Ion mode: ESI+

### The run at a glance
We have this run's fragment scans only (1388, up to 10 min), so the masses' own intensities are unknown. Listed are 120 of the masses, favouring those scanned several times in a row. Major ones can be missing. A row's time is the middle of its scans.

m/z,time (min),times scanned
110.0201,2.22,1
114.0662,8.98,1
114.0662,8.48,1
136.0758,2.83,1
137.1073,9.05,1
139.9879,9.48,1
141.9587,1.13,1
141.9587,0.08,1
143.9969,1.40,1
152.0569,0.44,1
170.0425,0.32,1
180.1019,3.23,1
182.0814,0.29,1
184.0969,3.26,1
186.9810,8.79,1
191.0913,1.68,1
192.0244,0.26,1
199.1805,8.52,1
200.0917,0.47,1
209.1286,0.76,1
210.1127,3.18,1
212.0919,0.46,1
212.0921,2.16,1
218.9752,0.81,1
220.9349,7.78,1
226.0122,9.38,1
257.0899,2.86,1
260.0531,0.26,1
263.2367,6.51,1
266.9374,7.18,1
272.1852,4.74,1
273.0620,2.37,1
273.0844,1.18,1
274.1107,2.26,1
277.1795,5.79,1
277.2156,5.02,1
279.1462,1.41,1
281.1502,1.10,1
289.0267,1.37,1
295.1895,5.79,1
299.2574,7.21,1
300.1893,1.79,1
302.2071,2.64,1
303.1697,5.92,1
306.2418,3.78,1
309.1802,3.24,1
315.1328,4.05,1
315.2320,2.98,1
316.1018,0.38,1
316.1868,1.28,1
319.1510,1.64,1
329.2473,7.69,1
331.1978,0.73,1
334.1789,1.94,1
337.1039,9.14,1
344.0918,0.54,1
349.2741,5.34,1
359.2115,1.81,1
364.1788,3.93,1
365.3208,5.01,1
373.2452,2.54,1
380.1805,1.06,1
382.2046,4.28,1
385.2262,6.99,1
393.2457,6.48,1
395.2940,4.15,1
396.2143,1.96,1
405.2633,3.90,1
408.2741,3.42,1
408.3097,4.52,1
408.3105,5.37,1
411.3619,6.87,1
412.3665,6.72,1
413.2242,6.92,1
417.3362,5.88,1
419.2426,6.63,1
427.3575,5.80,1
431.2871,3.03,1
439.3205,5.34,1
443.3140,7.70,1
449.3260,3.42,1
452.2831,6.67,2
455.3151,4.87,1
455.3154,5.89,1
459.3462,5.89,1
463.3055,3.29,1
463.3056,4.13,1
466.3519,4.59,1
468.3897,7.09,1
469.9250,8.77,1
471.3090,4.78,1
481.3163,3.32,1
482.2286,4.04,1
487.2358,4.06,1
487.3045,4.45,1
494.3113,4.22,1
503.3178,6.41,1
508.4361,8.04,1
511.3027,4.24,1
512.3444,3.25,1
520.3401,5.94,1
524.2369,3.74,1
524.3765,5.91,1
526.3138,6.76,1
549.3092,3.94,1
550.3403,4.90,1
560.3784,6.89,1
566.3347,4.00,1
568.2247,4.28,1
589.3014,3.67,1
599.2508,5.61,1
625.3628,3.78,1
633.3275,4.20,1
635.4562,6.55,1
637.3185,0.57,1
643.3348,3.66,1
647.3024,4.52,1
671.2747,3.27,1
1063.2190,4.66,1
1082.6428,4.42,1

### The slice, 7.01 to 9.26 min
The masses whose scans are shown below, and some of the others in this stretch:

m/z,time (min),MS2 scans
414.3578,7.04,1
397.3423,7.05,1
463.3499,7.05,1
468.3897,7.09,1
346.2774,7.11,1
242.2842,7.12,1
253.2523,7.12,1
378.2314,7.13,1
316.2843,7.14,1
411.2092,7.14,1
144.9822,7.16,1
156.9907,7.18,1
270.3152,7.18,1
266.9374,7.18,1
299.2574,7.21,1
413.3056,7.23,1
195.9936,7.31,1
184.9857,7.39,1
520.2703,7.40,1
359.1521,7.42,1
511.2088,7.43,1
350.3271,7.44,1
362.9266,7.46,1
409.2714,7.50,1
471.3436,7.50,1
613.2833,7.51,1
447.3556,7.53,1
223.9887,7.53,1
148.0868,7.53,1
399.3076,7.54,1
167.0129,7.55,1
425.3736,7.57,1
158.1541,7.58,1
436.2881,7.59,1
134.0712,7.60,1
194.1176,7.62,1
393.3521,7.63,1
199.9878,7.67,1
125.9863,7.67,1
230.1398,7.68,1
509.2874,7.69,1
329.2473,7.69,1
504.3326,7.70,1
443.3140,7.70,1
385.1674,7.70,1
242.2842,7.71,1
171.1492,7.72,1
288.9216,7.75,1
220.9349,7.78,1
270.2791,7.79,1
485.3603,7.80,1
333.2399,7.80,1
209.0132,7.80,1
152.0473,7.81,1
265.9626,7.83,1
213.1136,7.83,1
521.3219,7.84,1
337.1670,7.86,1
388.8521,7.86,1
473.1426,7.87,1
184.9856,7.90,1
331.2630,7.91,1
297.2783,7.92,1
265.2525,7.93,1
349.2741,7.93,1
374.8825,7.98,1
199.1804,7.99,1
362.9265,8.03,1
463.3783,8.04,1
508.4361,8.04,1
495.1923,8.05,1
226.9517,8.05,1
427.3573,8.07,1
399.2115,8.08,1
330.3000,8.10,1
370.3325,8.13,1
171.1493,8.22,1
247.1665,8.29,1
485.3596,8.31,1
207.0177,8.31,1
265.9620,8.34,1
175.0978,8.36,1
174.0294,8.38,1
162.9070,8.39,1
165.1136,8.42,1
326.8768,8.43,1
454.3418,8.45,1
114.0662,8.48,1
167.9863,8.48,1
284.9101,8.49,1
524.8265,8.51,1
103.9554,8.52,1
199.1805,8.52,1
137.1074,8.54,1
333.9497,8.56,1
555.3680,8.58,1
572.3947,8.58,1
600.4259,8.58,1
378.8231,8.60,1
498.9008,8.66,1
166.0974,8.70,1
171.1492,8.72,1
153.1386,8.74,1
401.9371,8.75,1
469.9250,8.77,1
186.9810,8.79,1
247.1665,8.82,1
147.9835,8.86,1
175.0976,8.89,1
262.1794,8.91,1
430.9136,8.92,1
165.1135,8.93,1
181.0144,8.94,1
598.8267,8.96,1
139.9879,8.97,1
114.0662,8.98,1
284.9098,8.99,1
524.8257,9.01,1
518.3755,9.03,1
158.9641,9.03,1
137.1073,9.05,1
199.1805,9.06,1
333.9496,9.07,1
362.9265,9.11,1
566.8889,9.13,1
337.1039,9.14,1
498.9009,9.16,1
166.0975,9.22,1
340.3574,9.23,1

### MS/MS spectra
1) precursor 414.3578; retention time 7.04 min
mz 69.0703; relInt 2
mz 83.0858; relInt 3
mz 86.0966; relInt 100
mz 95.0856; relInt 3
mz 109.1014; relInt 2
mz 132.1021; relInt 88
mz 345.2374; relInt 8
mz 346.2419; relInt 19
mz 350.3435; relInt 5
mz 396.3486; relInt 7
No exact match. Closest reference: 3-hydroxyhexadecanoyl leucine, CCCCCCCCCCCCCC(O)CC(=O)NC(CC(C)C)C(=O)O ([M+H]+ 386.3265), shifted by +28.0313 (+C2H4). So [M+H]+ of C24H47NO4. Reads as C2H4 more (chain two carbons longer, or two methyls). The formula is firmer than the structure.
Peak assignments: 396.3486 = C24H46NO3+ (loss of H2O); 350.3435 = C23H44NO+ (loss of CH2O2 + H2O); 132.1021 = C6H14NO2+; 109.1014 = C8H13+; 95.0856 = C7H11+; 86.0966 = C5H12N+; 83.0858 = C6H11+; 69.0703 = C5H9+

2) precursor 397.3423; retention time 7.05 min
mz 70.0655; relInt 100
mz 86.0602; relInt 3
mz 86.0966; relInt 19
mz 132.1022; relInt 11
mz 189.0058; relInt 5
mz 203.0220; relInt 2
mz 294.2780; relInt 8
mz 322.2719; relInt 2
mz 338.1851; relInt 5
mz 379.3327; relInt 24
Likely formula C23H44N2O3 ([M+H]+, ion C23H45N2O3+). Likely class: Carboxylic acids and derivatives.
Peak assignments: 379.3327 = C23H43N2O2+ (loss of H2O); 294.2780 = C19H36NO+; 132.1022 = C6H14NO2+; 86.0966 = C5H12N+; 70.0655 = C4H8N+

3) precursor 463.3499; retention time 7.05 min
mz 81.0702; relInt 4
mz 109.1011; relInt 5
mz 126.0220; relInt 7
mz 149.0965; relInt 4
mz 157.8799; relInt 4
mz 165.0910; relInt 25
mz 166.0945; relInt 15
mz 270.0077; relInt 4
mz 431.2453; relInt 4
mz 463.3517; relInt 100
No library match. No formula scored well. Low-mass fragments fit 149.0965 C10H13O+, 109.1011 C8H13+, 81.0702 C6H9+.

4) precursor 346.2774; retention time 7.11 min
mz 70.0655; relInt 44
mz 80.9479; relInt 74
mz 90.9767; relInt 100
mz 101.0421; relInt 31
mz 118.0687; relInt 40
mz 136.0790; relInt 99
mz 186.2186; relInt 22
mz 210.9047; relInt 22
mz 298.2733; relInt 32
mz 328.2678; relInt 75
Likely formula C19H39NO2S ([M+H]+, ion C19H40NO2S+). This scan alone may not settle the call.
Peak assignments: 328.2678 = C19H38NOS+ (loss of H2O); 298.2733 = C18H36NO2+ (loss of CH4S); 136.0790 = C5H14NOS+; 118.0687 = C5H12NS+; 101.0421 = C5H9S+; 70.0655 = C4H8N+

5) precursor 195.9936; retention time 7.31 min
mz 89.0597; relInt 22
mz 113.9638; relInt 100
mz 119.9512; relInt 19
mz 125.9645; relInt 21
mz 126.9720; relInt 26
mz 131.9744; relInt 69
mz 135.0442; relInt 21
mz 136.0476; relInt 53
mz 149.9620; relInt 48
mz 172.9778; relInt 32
Reads as inorganic or metal-containing ion.

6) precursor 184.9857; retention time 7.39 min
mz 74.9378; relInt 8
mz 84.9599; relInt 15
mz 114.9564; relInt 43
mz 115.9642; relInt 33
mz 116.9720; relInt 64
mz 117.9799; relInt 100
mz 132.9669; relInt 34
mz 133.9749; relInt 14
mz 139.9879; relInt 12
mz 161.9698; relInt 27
Reads as inorganic or metal-containing ion.

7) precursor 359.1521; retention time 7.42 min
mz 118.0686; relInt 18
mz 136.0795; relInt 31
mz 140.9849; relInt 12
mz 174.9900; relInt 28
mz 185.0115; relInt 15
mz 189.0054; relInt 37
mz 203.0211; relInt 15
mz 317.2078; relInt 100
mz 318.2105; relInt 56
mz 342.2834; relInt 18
Reads as metal adduct ion. This scan alone may not settle the call.

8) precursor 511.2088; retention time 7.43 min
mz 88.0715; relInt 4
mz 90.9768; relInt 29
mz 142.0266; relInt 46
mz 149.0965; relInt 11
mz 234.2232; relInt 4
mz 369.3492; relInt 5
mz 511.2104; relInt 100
Best ion formula, uncertain: C30H32NaO6+. This scan alone may not settle the call.
Peak assignments: 511.2104 = C30H32NaO6+ (precursor); 149.0965 = C10H13O+; 142.0266 = C6H6O4+•

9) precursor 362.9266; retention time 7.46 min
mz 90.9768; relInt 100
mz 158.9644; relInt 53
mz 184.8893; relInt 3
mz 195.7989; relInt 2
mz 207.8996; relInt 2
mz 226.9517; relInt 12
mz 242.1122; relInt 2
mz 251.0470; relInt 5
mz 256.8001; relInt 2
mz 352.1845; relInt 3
Reads as salt cluster ion.

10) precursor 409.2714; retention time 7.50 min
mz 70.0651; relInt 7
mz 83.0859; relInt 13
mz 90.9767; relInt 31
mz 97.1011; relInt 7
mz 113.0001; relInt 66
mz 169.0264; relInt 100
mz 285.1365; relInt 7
Likely formula C20H41O6P ([M+H]+, ion C20H42O6P+). This scan alone may not settle the call.
Ranked candidates for C20H41O6P [M+H]+: CCCCCCCCCCCCCCCC1OCC(COP(=O)(O)OC)O1 (in silico) 0.15; none of these 0.85
Peak assignments: 169.0264 = C4H10O5P+; 113.0001 = CH6O4P+; 97.1011 = C7H13+; 83.0859 = C6H11+

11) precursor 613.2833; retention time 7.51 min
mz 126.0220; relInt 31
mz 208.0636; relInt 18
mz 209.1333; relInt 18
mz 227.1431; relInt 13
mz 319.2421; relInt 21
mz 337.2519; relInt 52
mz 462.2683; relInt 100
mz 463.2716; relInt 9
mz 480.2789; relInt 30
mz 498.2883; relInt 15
[M+NH4]+ of C26H45NO10S2; a weak lead is 3-Sulfocholyltaurine, CC(CCC(=O)NCCS(=O)(=O)O)C1CCC2C3C(O)CC4CC(OS(=O)(=O)O)CCC4(C)C3CC(O)C12C or something close to it. Likely class: Steroids and steroid derivatives.
Ranked candidates for C26H45NO10S2 [M+NH4]+: 3-Sulfocholyltaurine, CC(CCC(=O)NCCS(=O)(=O)O)C1CCC2C3C(O)CC4CC(OS(=O)(=O)O)CCC4(C)C3CC(O)C12C 0.28; CC(CCC(=O)NCCS(=O)(=O)O)C1CCC2C3C(OS(=O)(=O)O)CC4CC(O)CCC4(C)C3CC(O)C12C 0.14; CC(CCC(=O)NCCS(=O)(=O)O)C1CCC2C3C(O)CC4CC(O)CCC4(C)C3CC(OS(=O)(=O)O)C12C (in silico) 0.03; none of these 0.55
Peak assignments: 462.2683 = C22H40NO9+; 227.1431 = C16H19O+; 209.1333 = C16H17+; 208.0636 = C7H14NO4S+; 126.0220 = C2H8NO3S+

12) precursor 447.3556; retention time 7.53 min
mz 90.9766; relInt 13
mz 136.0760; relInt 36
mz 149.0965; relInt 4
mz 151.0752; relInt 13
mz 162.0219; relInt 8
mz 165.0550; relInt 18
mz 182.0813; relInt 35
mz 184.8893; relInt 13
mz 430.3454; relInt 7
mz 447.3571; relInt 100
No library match. No formula scored well. Low-mass fragments fit 149.0965 C10H13O+, 136.0760 C8H10NO+.

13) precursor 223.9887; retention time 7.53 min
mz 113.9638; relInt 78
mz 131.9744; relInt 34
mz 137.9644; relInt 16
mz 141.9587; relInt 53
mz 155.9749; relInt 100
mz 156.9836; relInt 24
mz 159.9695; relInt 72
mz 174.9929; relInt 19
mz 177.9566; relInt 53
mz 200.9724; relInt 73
Reads as inorganic or metal-containing ion.

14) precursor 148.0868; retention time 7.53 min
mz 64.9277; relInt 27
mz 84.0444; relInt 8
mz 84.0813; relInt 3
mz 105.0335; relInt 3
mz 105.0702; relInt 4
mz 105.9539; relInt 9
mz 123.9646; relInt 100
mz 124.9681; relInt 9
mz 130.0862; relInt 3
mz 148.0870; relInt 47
Best ion formula, uncertain: C8H10N3+. This scan alone may not settle the call. Some main peaks are unassigned, so the spectrum may be mixed.

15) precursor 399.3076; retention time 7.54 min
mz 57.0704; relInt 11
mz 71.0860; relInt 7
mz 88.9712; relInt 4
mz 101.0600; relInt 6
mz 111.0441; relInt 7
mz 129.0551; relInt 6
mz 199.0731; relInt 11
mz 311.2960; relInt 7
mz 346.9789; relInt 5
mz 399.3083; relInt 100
[M+Na]+ of C21H44O5; a weak lead is 2-[2-[2-(2-tridecoxyethoxy)ethoxy]ethoxy]ethanol, CCCCCCCCCCCCCOCCOCCOCCOCCO or something close to it. Likely class: Organooxygen compounds. Another ion of the same compound would help confirm this.
Peak assignments: 399.3083 = C21H44NaO5+ (precursor); 311.2960 = C20H39O2+; 129.0551 = C6H9O3+; 111.0441 = C6H7O2+; 101.0600 = C5H9O2+; 71.0860 = C5H11+; 57.0704 = C4H9+

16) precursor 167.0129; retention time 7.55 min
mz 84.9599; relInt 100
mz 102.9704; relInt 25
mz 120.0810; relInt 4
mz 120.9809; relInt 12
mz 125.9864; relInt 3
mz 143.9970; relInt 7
Reads as inorganic or metal-containing ion.

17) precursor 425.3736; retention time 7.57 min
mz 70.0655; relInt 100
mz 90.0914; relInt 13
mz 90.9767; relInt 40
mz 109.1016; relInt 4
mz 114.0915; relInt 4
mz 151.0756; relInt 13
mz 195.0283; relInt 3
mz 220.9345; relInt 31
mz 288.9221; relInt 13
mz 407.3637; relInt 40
Best ion formula, uncertain: C25H49N2O3+.
Peak assignments: 407.3637 = C25H47N2O2+ (loss of H2O); 151.0756 = C9H11O2+; 114.0915 = C6H12NO+; 109.1016 = C8H13+; 90.0914 = C4H12NO+; 70.0655 = C4H8N+

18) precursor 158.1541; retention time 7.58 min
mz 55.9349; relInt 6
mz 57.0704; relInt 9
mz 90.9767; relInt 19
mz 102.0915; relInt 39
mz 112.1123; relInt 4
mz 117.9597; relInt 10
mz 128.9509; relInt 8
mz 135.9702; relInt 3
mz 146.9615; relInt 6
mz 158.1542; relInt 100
Likely formula C9H19NO ([M+H]+, ion C9H20NO+). This scan alone may not settle the call.
Ranked candidates for C9H19NO [M+H]+: 3-methyl-N-(2-methylpropyl)butanamide, CC(C)CNC(=O)CC(C)C 0.05; N-(2-methylpropyl)pentanamide, CCCCC(=O)NCC(C)C 0.05; N,N-dibutylformamide, CCCCN(C=O)CCCC 0.04; none of these 0.86
Peak assignments: 158.1542 = C9H20NO+ (precursor); 112.1123 = C7H14N+ (loss of C2H6O); 102.0915 = C5H12NO+ (loss of C4H8); 57.0704 = C4H9+

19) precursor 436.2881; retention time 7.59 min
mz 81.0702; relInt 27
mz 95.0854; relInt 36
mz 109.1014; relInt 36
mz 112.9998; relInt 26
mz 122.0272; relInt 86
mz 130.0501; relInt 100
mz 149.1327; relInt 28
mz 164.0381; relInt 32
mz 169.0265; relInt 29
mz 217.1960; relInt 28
Likely formula C25H41NO3S ([M+H]+, ion C25H42NO3S+). Likely class: Prenol lipids.
Ranked candidates for C25H41NO3S [M+H]+: N-Acetyl-S-geranylgeranyl-cysteine, CC(=O)NC(CSCC=C(C)CCC=C(C)CCC=C(C)CCC=C(C)C)C(=O)O 0.48; CC(=O)NC(CSC(C=C(C)CCC=C(C)C)CC=C(C)CCC=C(C)C)C(=O)O 0.04; none of these 0.48
Peak assignments: 217.1960 = C16H25+; 164.0381 = C5H10NO3S+; 149.1327 = C11H17+; 130.0501 = C5H8NO3+; 122.0272 = C3H8NO2S+; 109.1014 = C8H13+; 95.0854 = C7H11+; 81.0702 = C6H9+

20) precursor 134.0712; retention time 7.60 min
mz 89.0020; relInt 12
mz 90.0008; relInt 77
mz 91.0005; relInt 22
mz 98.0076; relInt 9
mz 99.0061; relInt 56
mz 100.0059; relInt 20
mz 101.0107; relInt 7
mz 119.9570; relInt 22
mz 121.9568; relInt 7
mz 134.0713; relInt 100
Best ion formula, uncertain: C7H8N3+. This scan alone may not settle the call. Some main peaks are unassigned, so the spectrum may be mixed.

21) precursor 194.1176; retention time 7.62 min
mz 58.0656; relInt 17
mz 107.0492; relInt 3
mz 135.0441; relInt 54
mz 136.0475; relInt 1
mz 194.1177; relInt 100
Tentatively (4-carboxyphenyl)methyl-trimethylazanium, C[N+](C)(C)Cc1ccc(C(=O)O)cc1 (C11H16NO2, [M]+).
Ranked candidates for C11H16NO2 [M]+: (4-carboxyphenyl)methyl-trimethylazanium, C[N+](C)(C)Cc1ccc(C(=O)O)cc1 0.58; (3-carboxyphenyl)methyl-trimethylazanium, C[N+](C)(C)Cc1cccc(C(=O)O)c1 0.06; none of these 0.36
Peak assignments: 194.1177 = C11H16NO2+ (precursor); 135.0441 = C8H7O2+ (loss of C3H9N); 107.0492 = C7H7O+ (loss of C4H9NO); 58.0656 = C3H8N+

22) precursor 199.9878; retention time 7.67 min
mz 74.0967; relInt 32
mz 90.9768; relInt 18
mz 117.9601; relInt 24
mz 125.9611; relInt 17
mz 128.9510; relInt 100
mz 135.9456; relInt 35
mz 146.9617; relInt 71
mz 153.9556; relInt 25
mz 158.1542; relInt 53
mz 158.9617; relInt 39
Probably not a sample metabolite as such: iron adduct ion, FeC5H8N2O3+.

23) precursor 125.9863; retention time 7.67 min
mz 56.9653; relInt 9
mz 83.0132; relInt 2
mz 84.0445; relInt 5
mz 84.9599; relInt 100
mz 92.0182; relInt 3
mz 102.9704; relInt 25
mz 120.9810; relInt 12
Probably not a sample metabolite as such: calcium adduct ion, CaC3H4NO2+.

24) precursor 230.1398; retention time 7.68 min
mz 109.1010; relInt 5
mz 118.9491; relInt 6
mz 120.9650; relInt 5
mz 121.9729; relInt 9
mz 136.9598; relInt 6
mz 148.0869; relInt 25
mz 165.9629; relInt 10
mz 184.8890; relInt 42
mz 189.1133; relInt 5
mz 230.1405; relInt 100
Best ion formula, uncertain: C12H16N5+. This spectrum alone may not be enough to confirm it.

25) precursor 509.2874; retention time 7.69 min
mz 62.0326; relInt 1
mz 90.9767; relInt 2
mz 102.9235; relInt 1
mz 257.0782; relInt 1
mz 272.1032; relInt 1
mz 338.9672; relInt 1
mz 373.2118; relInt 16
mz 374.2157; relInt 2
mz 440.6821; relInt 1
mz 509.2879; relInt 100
Composition C29H42NaO6+; not identified further. Another ion of the same compound would help confirm this.

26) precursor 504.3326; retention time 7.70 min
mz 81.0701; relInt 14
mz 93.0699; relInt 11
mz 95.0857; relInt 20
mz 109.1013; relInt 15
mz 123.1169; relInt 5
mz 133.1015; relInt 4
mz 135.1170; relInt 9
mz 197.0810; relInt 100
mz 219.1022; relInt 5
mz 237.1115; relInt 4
Likely formula C29H42O6 ([M+NH4]+, ion C29H46NO6+).
Peak assignments: 237.1115 = C13H17O4+; 219.1022 = C13H15O3+; 197.0810 = C10H13O4+; 135.1170 = C10H15+; 133.1015 = C10H13+; 123.1169 = C9H15+; 109.1013 = C8H13+; 95.0857 = C7H11+; 93.0699 = C7H9+; 81.0701 = C6H9+

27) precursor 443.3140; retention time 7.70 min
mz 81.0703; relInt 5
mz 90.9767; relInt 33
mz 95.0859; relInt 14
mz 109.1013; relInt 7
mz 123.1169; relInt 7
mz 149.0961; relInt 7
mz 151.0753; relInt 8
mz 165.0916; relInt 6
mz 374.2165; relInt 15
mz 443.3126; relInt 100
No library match. No formula scored well. Low-mass fragments fit 123.1169 C9H15+, 109.1013 C8H13+, 95.0859 C7H11+, 81.0703 C6H9+.

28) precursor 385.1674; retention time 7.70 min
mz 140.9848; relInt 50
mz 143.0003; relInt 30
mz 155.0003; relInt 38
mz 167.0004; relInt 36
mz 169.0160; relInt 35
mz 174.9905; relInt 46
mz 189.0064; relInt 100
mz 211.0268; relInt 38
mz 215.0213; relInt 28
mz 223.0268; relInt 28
Probably not a sample metabolite as such: nickel adduct ion, NiC14H35N2O4S+.

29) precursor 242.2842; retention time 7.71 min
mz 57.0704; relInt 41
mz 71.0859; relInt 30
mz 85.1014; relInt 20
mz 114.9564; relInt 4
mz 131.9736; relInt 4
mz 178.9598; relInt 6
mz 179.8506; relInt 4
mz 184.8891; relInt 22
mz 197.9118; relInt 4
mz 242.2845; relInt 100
Composition C16H36N+; not identified further. Likely class: Organonitrogen compounds. This scan alone may not settle the call.
Peak assignments: 242.2845 = C16H36N+ (precursor); 85.1014 = C6H13+; 71.0859 = C5H11+; 57.0704 = C4H9+

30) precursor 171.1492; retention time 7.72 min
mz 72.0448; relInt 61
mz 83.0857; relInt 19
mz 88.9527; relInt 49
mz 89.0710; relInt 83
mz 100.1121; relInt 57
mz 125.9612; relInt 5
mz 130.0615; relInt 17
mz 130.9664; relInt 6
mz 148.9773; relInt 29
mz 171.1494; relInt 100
Likely formula C9H18N2O ([M+H]+, ion C9H19N2O+).
Ranked candidates for C9H18N2O [M+H]+: 3-Cyclohexyl-1,1-dimethylurea, CN(C)C(=O)NC1CCCCC1 0.32; 1-Cyclohexyl-3-ethylurea, CCNC(=O)NC1CCCCC1 0.04; none of these 0.64
Peak assignments: 171.1494 = C9H19N2O+ (precursor); 100.1121 = C6H14N+ (loss of C3H5NO); 89.0710 = C3H9N2O+ (loss of C6H10); 83.0857 = C6H11+ (loss of C3H8N2O); 72.0448 = C3H6NO+ (loss of C6H13N)

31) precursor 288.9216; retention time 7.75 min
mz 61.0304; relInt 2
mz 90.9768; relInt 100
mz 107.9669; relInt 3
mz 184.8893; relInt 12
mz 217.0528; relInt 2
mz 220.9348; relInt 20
Reads as inorganic or metal-containing ion.

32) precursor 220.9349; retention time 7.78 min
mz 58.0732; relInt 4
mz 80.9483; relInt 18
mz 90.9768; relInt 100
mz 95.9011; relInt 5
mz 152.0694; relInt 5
Reads as inorganic or metal-containing ion.

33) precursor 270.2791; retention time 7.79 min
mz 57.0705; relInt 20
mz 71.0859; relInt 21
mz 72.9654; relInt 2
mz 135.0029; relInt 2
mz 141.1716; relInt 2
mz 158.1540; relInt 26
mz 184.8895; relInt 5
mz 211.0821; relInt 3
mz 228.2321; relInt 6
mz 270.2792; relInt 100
Likely formula C17H35NO ([M+H]+, ion C17H36NO+).
Ranked candidates for C17H35NO [M+H]+: N,N-bis(2-ethylhexyl)formamide, CCCCC(CC)CN(C=O)CC(CC)CCCC 0.20; N,N-dioctylformamide, CCCCCCCCN(C=O)CCCCCCCC 0.06; N-octylnonanamide, CCCCCCCCNC(=O)CCCCCCCC 0.04; none of these 0.70
Peak assignments: 270.2792 = C17H36NO+ (precursor); 228.2321 = C14H30NO+ (loss of C3H6); 158.1540 = C9H20NO+; 71.0859 = C5H11+; 57.0705 = C4H9+

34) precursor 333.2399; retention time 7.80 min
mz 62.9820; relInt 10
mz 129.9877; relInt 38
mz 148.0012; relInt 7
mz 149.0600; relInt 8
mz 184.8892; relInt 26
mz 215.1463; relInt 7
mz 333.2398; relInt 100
Best ion formula, uncertain: C19H34NaO3+. Another ion of the same compound would help confirm this.

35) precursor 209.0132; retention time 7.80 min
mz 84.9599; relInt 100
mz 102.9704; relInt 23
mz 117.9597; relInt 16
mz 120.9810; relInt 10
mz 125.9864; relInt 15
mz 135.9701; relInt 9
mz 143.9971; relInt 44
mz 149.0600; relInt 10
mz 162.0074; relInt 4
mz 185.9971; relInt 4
Reads as inorganic or metal-containing ion.

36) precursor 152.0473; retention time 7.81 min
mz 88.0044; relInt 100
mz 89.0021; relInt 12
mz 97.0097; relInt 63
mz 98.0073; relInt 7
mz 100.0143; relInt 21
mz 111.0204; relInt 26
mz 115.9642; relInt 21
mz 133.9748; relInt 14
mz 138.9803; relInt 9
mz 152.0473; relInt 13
Best ion formula, uncertain: C6H11KNO+. Another ion of the same compound would help confirm this. Some main peaks are unassigned, so the spectrum may be mixed.

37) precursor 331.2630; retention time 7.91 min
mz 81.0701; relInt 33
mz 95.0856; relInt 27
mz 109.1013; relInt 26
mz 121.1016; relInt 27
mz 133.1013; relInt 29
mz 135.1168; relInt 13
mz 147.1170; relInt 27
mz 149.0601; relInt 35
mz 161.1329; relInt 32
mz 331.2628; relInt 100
Composition C22H35O2+; not identified further. Likely class: Fatty Acyls.
Peak assignments: 331.2628 = C22H35O2+ (precursor); 161.1329 = C12H17+; 149.0601 = C9H9O2+; 147.1170 = C11H15+; 135.1168 = C10H15+; 133.1013 = C10H13+; 121.1016 = C9H13+; 109.1013 = C8H13+; 95.0856 = C7H11+; 81.0701 = C6H9+

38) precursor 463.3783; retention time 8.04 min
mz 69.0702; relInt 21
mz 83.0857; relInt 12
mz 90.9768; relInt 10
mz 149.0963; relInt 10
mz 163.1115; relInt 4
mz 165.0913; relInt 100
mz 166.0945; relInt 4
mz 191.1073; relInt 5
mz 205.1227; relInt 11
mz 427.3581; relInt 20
[M+H]+ of C29H50O4; a weak lead is Cc1c(C)c2c(c(C)c1O)CCC(C)(CCCC(C)CCCC(C)(O)CCCC(C)(C)O)O2 or something close to it. Likely class: Prenol lipids.
Ranked candidates for C29H50O4 [M+H]+: Cc1c(C)c2c(c(C)c1O)CCC(C)(CCCC(C)CCCC(C)(O)CCCC(C)(C)O)O2 0.39; Cc1c(C)c2c(c(C)c1O)CCC(C)(CCCC(C)CC(O)CC(C)CCCC(C)(C)O)O2 0.06; none of these 0.55
Peak assignments: 427.3581 = C29H47O2+ (loss of 2 H2O); 205.1227 = C13H17O2+; 191.1073 = C12H15O2+; 165.0913 = C10H13O2+; 163.1115 = C11H15O+; 149.0963 = C10H13O+; 83.0857 = C6H11+; 69.0702 = C5H9+

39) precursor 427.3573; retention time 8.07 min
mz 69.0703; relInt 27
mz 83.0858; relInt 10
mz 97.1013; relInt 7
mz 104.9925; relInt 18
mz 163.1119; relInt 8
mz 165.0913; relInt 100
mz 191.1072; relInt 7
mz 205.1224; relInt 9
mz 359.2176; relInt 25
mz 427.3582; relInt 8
Appears at about the same time as scan 38, and together they fit one molecule, C29H50O4, as [M+H]+ there and [M+H-2H2O]+ here. So this ion is probably C29H47O2+.
Peak assignments: 427.3582 = C29H47O2+ (precursor); 205.1224 = C13H17O2+; 191.1072 = C12H15O2+; 165.0913 = C10H13O2+; 163.1119 = C11H15O+; 97.1013 = C7H13+; 83.0858 = C6H11+; 69.0703 = C5H9+

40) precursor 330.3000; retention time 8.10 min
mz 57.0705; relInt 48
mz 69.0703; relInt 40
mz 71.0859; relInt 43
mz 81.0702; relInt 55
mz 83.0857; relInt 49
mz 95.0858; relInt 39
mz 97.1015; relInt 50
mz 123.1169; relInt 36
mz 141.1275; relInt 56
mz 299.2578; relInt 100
Likely formula C19H36O3 ([M+NH4]+, ion C19H40NO3+). Likely class: Fatty Acyls.
Peak assignments: 299.2578 = C18H35O3+ (loss of CH5N); 141.1275 = C9H17O+; 123.1169 = C9H15+; 97.1015 = C7H13+; 95.0858 = C7H11+; 83.0857 = C6H11+; 81.0702 = C6H9+; 71.0859 = C5H11+; 69.0703 = C5H9+; 57.0705 = C4H9+

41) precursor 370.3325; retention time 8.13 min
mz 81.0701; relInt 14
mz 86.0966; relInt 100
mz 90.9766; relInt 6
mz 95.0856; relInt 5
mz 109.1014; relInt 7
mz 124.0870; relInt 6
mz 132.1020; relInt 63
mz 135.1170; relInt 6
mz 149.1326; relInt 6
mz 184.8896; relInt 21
Likely formula C22H43NO3 ([M+H]+, ion C22H44NO3+). Likely class: Carboxylic acids and derivatives.
Peak assignments: 149.1326 = C11H17+; 135.1170 = C10H15+; 132.1020 = C6H14NO2+; 109.1014 = C8H13+; 95.0856 = C7H11+; 86.0966 = C5H12N+; 81.0701 = C6H9+

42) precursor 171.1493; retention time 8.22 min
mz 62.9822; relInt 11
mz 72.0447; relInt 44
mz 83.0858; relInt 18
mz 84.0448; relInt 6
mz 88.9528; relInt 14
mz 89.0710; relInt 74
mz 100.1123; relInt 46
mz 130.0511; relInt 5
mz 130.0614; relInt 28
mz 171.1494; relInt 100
Likely formula C9H18N2O ([M+H]+, ion C9H19N2O+).
Peak assignments: 171.1494 = C9H19N2O+ (precursor); 100.1123 = C6H14N+ (loss of C3H5NO); 89.0710 = C3H9N2O+ (loss of C6H10); 84.0448 = C4H6NO+ (loss of C5H13N); 83.0858 = C6H11+ (loss of C3H8N2O); 72.0447 = C3H6NO+ (loss of C6H13N)

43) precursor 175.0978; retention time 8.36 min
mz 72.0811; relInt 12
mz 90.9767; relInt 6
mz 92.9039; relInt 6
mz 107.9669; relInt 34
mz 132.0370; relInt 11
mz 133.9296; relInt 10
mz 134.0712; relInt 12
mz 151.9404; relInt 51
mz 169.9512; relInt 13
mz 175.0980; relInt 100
Best ion formula, uncertain: C9H11N4+. This spectrum alone may not be enough to confirm it.

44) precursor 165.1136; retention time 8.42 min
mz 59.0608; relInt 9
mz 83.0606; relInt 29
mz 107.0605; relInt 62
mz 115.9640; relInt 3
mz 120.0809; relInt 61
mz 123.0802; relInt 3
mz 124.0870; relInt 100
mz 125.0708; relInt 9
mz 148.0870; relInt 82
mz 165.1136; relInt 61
Composition C8H13N4+; not identified further.
Peak assignments: 165.1136 = C8H13N4+ (precursor); 148.0870 = C8H10N3+ (loss of NH3); 124.0870 = C6H10N3+ (loss of C2H3N); 107.0605 = C6H7N2+ (loss of C2H6N2); 83.0606 = C4H7N2+ (loss of C4H6N2); 59.0608 = C2H7N2+

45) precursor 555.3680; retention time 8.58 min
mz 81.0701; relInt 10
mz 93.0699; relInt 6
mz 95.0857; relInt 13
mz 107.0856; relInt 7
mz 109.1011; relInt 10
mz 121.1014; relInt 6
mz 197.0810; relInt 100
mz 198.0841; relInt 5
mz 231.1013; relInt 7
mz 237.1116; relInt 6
Composition C34H51O6+; not identified further.
Peak assignments: 237.1116 = C13H17O4+; 231.1013 = C14H15O3+; 197.0810 = C10H13O4+; 121.1014 = C9H13+; 109.1011 = C8H13+; 107.0856 = C8H11+; 95.0857 = C7H11+; 93.0699 = C7H9+; 81.0701 = C6H9+

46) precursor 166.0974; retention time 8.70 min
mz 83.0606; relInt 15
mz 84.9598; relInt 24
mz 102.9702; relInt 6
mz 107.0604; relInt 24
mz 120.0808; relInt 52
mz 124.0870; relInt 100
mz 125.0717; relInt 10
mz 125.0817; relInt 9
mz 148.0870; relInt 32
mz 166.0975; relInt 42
Likely formula C8H11N3O ([M+H]+, ion C8H12N3O+).
Ranked candidates for C8H11N3O [M+H]+: N-(2,4-diaminophenyl)acetamide, CC(=O)Nc1ccc(N)cc1N 0.11; none of these 0.89
Peak assignments: 166.0975 = C8H12N3O+ (precursor); 148.0870 = C8H10N3+ (loss of H2O); 125.0717 = C6H9N2O+ (loss of C2H3N); 124.0870 = C6H10N3+ (loss of C2H2O); 107.0604 = C6H7N2+ (loss of C2H5NO); 83.0606 = C4H7N2+ (loss of C4H5NO)

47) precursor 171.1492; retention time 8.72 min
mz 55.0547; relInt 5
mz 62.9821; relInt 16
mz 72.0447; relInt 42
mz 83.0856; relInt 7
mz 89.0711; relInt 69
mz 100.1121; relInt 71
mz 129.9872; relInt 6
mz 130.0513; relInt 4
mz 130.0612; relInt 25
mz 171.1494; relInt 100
Likely formula C9H18N2O ([M+H]+, ion C9H19N2O+).
Peak assignments: 171.1494 = C9H19N2O+ (precursor); 100.1121 = C6H14N+ (loss of C3H5NO); 89.0711 = C3H9N2O+ (loss of C6H10); 83.0856 = C6H11+ (loss of C3H8N2O); 72.0447 = C3H6NO+ (loss of C6H13N); 55.0547 = C4H7+

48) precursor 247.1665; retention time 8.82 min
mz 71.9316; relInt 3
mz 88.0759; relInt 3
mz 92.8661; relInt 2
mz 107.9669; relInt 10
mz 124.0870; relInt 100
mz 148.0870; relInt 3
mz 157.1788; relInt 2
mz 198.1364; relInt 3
Composition C12H19N6+; not identified further.
Peak assignments: 124.0870 = C6H10N3+

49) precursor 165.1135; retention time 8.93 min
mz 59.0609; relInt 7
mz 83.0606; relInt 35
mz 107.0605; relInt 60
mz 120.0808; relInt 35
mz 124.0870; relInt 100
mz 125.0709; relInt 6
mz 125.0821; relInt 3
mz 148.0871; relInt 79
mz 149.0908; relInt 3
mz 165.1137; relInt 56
Composition C8H13N4+; not identified further.
Peak assignments: 165.1137 = C8H13N4+ (precursor); 148.0871 = C8H10N3+ (loss of NH3); 124.0870 = C6H10N3+ (loss of C2H3N); 107.0605 = C6H7N2+ (loss of C2H6N2); 83.0606 = C4H7N2+ (loss of C4H6N2); 59.0609 = C2H7N2+

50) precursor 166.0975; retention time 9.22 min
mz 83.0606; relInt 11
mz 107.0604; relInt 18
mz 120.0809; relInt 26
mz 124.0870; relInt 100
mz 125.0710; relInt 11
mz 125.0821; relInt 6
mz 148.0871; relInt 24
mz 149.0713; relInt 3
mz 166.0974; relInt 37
Likely formula C8H11N3O ([M+H]+, ion C8H12N3O+).
Peak assignments: 166.0974 = C8H12N3O+ (precursor); 148.0871 = C8H10N3+ (loss of H2O); 125.0710 = C6H9N2O+ (loss of C2H3N); 124.0870 = C6H10N3+ (loss of C2H2O); 107.0604 = C6H7N2+ (loss of C2H5NO); 83.0606 = C4H7N2+ (loss of C4H5NO)

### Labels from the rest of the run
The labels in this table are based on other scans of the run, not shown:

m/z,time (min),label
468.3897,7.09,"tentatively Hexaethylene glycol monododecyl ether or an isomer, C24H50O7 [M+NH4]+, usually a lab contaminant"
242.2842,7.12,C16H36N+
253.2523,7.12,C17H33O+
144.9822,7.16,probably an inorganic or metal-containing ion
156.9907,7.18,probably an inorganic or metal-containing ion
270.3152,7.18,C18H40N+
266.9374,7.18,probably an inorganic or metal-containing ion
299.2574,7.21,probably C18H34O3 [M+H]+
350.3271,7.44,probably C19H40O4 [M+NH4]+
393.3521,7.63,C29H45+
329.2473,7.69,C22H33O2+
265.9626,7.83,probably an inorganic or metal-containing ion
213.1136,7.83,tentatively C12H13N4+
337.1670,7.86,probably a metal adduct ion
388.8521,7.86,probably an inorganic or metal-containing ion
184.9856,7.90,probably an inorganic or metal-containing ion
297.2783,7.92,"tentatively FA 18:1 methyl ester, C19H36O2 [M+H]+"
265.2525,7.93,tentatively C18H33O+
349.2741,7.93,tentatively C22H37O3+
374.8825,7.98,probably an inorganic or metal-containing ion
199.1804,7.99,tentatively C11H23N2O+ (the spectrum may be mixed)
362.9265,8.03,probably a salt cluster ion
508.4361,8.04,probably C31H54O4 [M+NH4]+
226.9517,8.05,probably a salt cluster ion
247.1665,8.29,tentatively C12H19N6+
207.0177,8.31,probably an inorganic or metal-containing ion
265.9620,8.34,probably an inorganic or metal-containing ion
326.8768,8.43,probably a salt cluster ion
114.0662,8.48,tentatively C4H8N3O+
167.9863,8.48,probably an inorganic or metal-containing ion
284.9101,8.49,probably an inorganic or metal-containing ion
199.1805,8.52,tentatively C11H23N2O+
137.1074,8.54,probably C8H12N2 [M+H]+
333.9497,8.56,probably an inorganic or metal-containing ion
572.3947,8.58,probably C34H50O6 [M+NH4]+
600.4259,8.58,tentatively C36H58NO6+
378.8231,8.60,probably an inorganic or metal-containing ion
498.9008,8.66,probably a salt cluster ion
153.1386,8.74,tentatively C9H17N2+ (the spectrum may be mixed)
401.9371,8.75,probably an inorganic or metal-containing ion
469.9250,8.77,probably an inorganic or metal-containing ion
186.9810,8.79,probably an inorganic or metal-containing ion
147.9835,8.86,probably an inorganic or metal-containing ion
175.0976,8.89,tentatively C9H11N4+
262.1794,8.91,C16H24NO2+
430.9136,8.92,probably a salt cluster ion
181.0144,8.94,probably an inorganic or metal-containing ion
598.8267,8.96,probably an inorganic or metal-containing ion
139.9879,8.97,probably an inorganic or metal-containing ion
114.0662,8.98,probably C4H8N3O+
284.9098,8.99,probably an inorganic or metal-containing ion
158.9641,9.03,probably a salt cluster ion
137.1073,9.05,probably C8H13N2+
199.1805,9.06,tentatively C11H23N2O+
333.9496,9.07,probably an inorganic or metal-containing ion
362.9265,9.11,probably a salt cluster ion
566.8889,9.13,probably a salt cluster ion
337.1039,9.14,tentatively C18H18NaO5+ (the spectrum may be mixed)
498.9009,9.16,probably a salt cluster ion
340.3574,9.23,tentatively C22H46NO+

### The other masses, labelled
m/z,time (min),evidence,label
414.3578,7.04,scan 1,probably C24H47NO4 [M+H]+
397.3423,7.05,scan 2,probably C23H44N2O3 [M+H]+
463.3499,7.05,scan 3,unassigned
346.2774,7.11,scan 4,probably C19H39NO2S [M+H]+
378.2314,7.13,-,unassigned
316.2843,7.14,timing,probably [M+NH4]+ of the molecule that gives 299.2574 (C18H34O3)
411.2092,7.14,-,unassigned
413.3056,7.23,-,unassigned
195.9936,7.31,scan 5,probably an inorganic or metal-containing ion
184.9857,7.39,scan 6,probably an inorganic or metal-containing ion
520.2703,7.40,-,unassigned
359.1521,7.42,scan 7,probably a metal adduct ion
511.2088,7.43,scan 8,tentatively C30H32NaO6+
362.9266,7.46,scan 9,probably a salt cluster ion
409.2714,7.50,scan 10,probably C20H41O6P [M+H]+
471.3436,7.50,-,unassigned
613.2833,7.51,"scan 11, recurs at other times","tentatively 3-Sulfocholyltaurine or an isomer, C26H45NO10S2 [M+NH4]+ (perhaps background, or a peak's tail)"
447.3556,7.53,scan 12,unassigned
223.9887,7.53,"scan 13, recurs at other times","probably an inorganic or metal-containing ion (perhaps background, or a peak's tail)"
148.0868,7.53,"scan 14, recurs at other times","tentatively C8H10N3+ (the spectrum may be mixed) (perhaps background, or a peak's tail)"
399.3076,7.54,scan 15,"tentatively 2-[2-[2-(2-tridecoxyethoxy)ethoxy]ethoxy]ethanol or an isomer, C21H44O5 [M+Na]+, usually a lab contaminant"
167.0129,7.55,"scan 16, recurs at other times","probably an inorganic or metal-containing ion (perhaps background, or a peak's tail)"
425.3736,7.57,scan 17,tentatively C25H49N2O3+
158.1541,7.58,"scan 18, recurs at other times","probably C9H19NO [M+H]+ (perhaps background, or a peak's tail)"
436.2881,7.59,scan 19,probably C25H41NO3S [M+H]+
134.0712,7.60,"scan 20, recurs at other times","tentatively C7H8N3+ (the spectrum may be mixed) (perhaps background, or a peak's tail)"
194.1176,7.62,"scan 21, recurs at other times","tentatively (4-carboxyphenyl)methyl-trimethylazanium, C11H16NO2 [M]+, usually a lab contaminant (perhaps background, or a peak's tail)"
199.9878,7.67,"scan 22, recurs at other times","probably an iron adduct ion (perhaps background, or a peak's tail)"
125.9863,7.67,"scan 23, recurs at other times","probably a calcium adduct ion (perhaps background, or a peak's tail)"
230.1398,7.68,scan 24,tentatively C12H16N5+
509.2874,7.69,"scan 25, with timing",probably [M+Na]+ of the molecule that gives 504.3326 (C29H42O6)
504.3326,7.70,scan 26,probably C29H42O6 [M+NH4]+
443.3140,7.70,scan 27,unassigned
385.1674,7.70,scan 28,probably a nickel adduct ion
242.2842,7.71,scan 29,probably C16H36N+
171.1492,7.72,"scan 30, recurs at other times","probably C9H18N2O [M+H]+ (perhaps background, or a peak's tail)"
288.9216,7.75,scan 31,probably an inorganic or metal-containing ion
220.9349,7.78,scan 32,probably an inorganic or metal-containing ion
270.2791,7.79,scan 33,probably C17H35NO [M+H]+
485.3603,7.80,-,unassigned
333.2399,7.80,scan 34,tentatively C19H34NaO3+
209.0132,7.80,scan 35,probably an inorganic or metal-containing ion
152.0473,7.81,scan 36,tentatively C6H11KNO+ (the spectrum may be mixed)
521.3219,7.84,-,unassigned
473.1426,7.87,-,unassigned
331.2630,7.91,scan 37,C22H35O2+
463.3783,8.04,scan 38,"tentatively Cc1c(C)c2c(c(C)c1O)CCC(C)(CCCC(C)CCCC(C)(O)CCCC(C)(C)O)O2 or an isomer, C29H50O4 [M+H]+"
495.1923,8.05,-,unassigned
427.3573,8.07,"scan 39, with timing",probably [M+H-2H2O]+ of the molecule that gives 463.3783 (C29H50O4)
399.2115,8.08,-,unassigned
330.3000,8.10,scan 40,probably C19H36O3 [M+NH4]+
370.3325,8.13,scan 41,probably C22H43NO3 [M+H]+
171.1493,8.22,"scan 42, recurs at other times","probably C9H18N2O [M+H]+ (perhaps background, or a peak's tail)"
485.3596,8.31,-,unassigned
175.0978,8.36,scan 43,tentatively C9H11N4+
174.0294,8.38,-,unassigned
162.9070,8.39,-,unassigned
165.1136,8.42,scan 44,C8H13N4+
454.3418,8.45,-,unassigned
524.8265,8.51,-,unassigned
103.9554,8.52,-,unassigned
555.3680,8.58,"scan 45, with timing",probably [M+H]+ of the molecule that gives 572.3947 (C34H50O6)
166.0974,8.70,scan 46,probably C8H11N3O [M+H]+
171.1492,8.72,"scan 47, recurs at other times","probably C9H18N2O [M+H]+ (perhaps background, or a peak's tail)"
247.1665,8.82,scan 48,C12H19N6+
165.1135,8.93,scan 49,C8H13N4+
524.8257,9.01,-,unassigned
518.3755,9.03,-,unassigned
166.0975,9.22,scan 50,probably C8H11N3O [M+H]+

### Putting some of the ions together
- At 7.21 min, 2 masses probably come from one molecule, C18H34O3: 299.2574 [M+H]+ and 316.2843 [M+NH4]+.
- At 7.70 min, 2 masses probably come from one molecule, C29H42O6: 504.3326 [M+NH4]+ and 509.2874 [M+Na]+.
- At 8.04 min, 2 masses probably come from one molecule, tentatively Cc1c(C)c2c(c(C)c1O)CCC(C)(CCCC(C)CCCC(C)(O)CCCC(C)(C)O)O2 or an isomer (C29H50O4): 463.3783 [M+H]+ and 427.3573 [M+H-2H2O]+.
- At 8.58 min, 2 masses probably come from one molecule, C34H50O6: 572.3947 [M+NH4]+ and 555.3680 [M+H]+.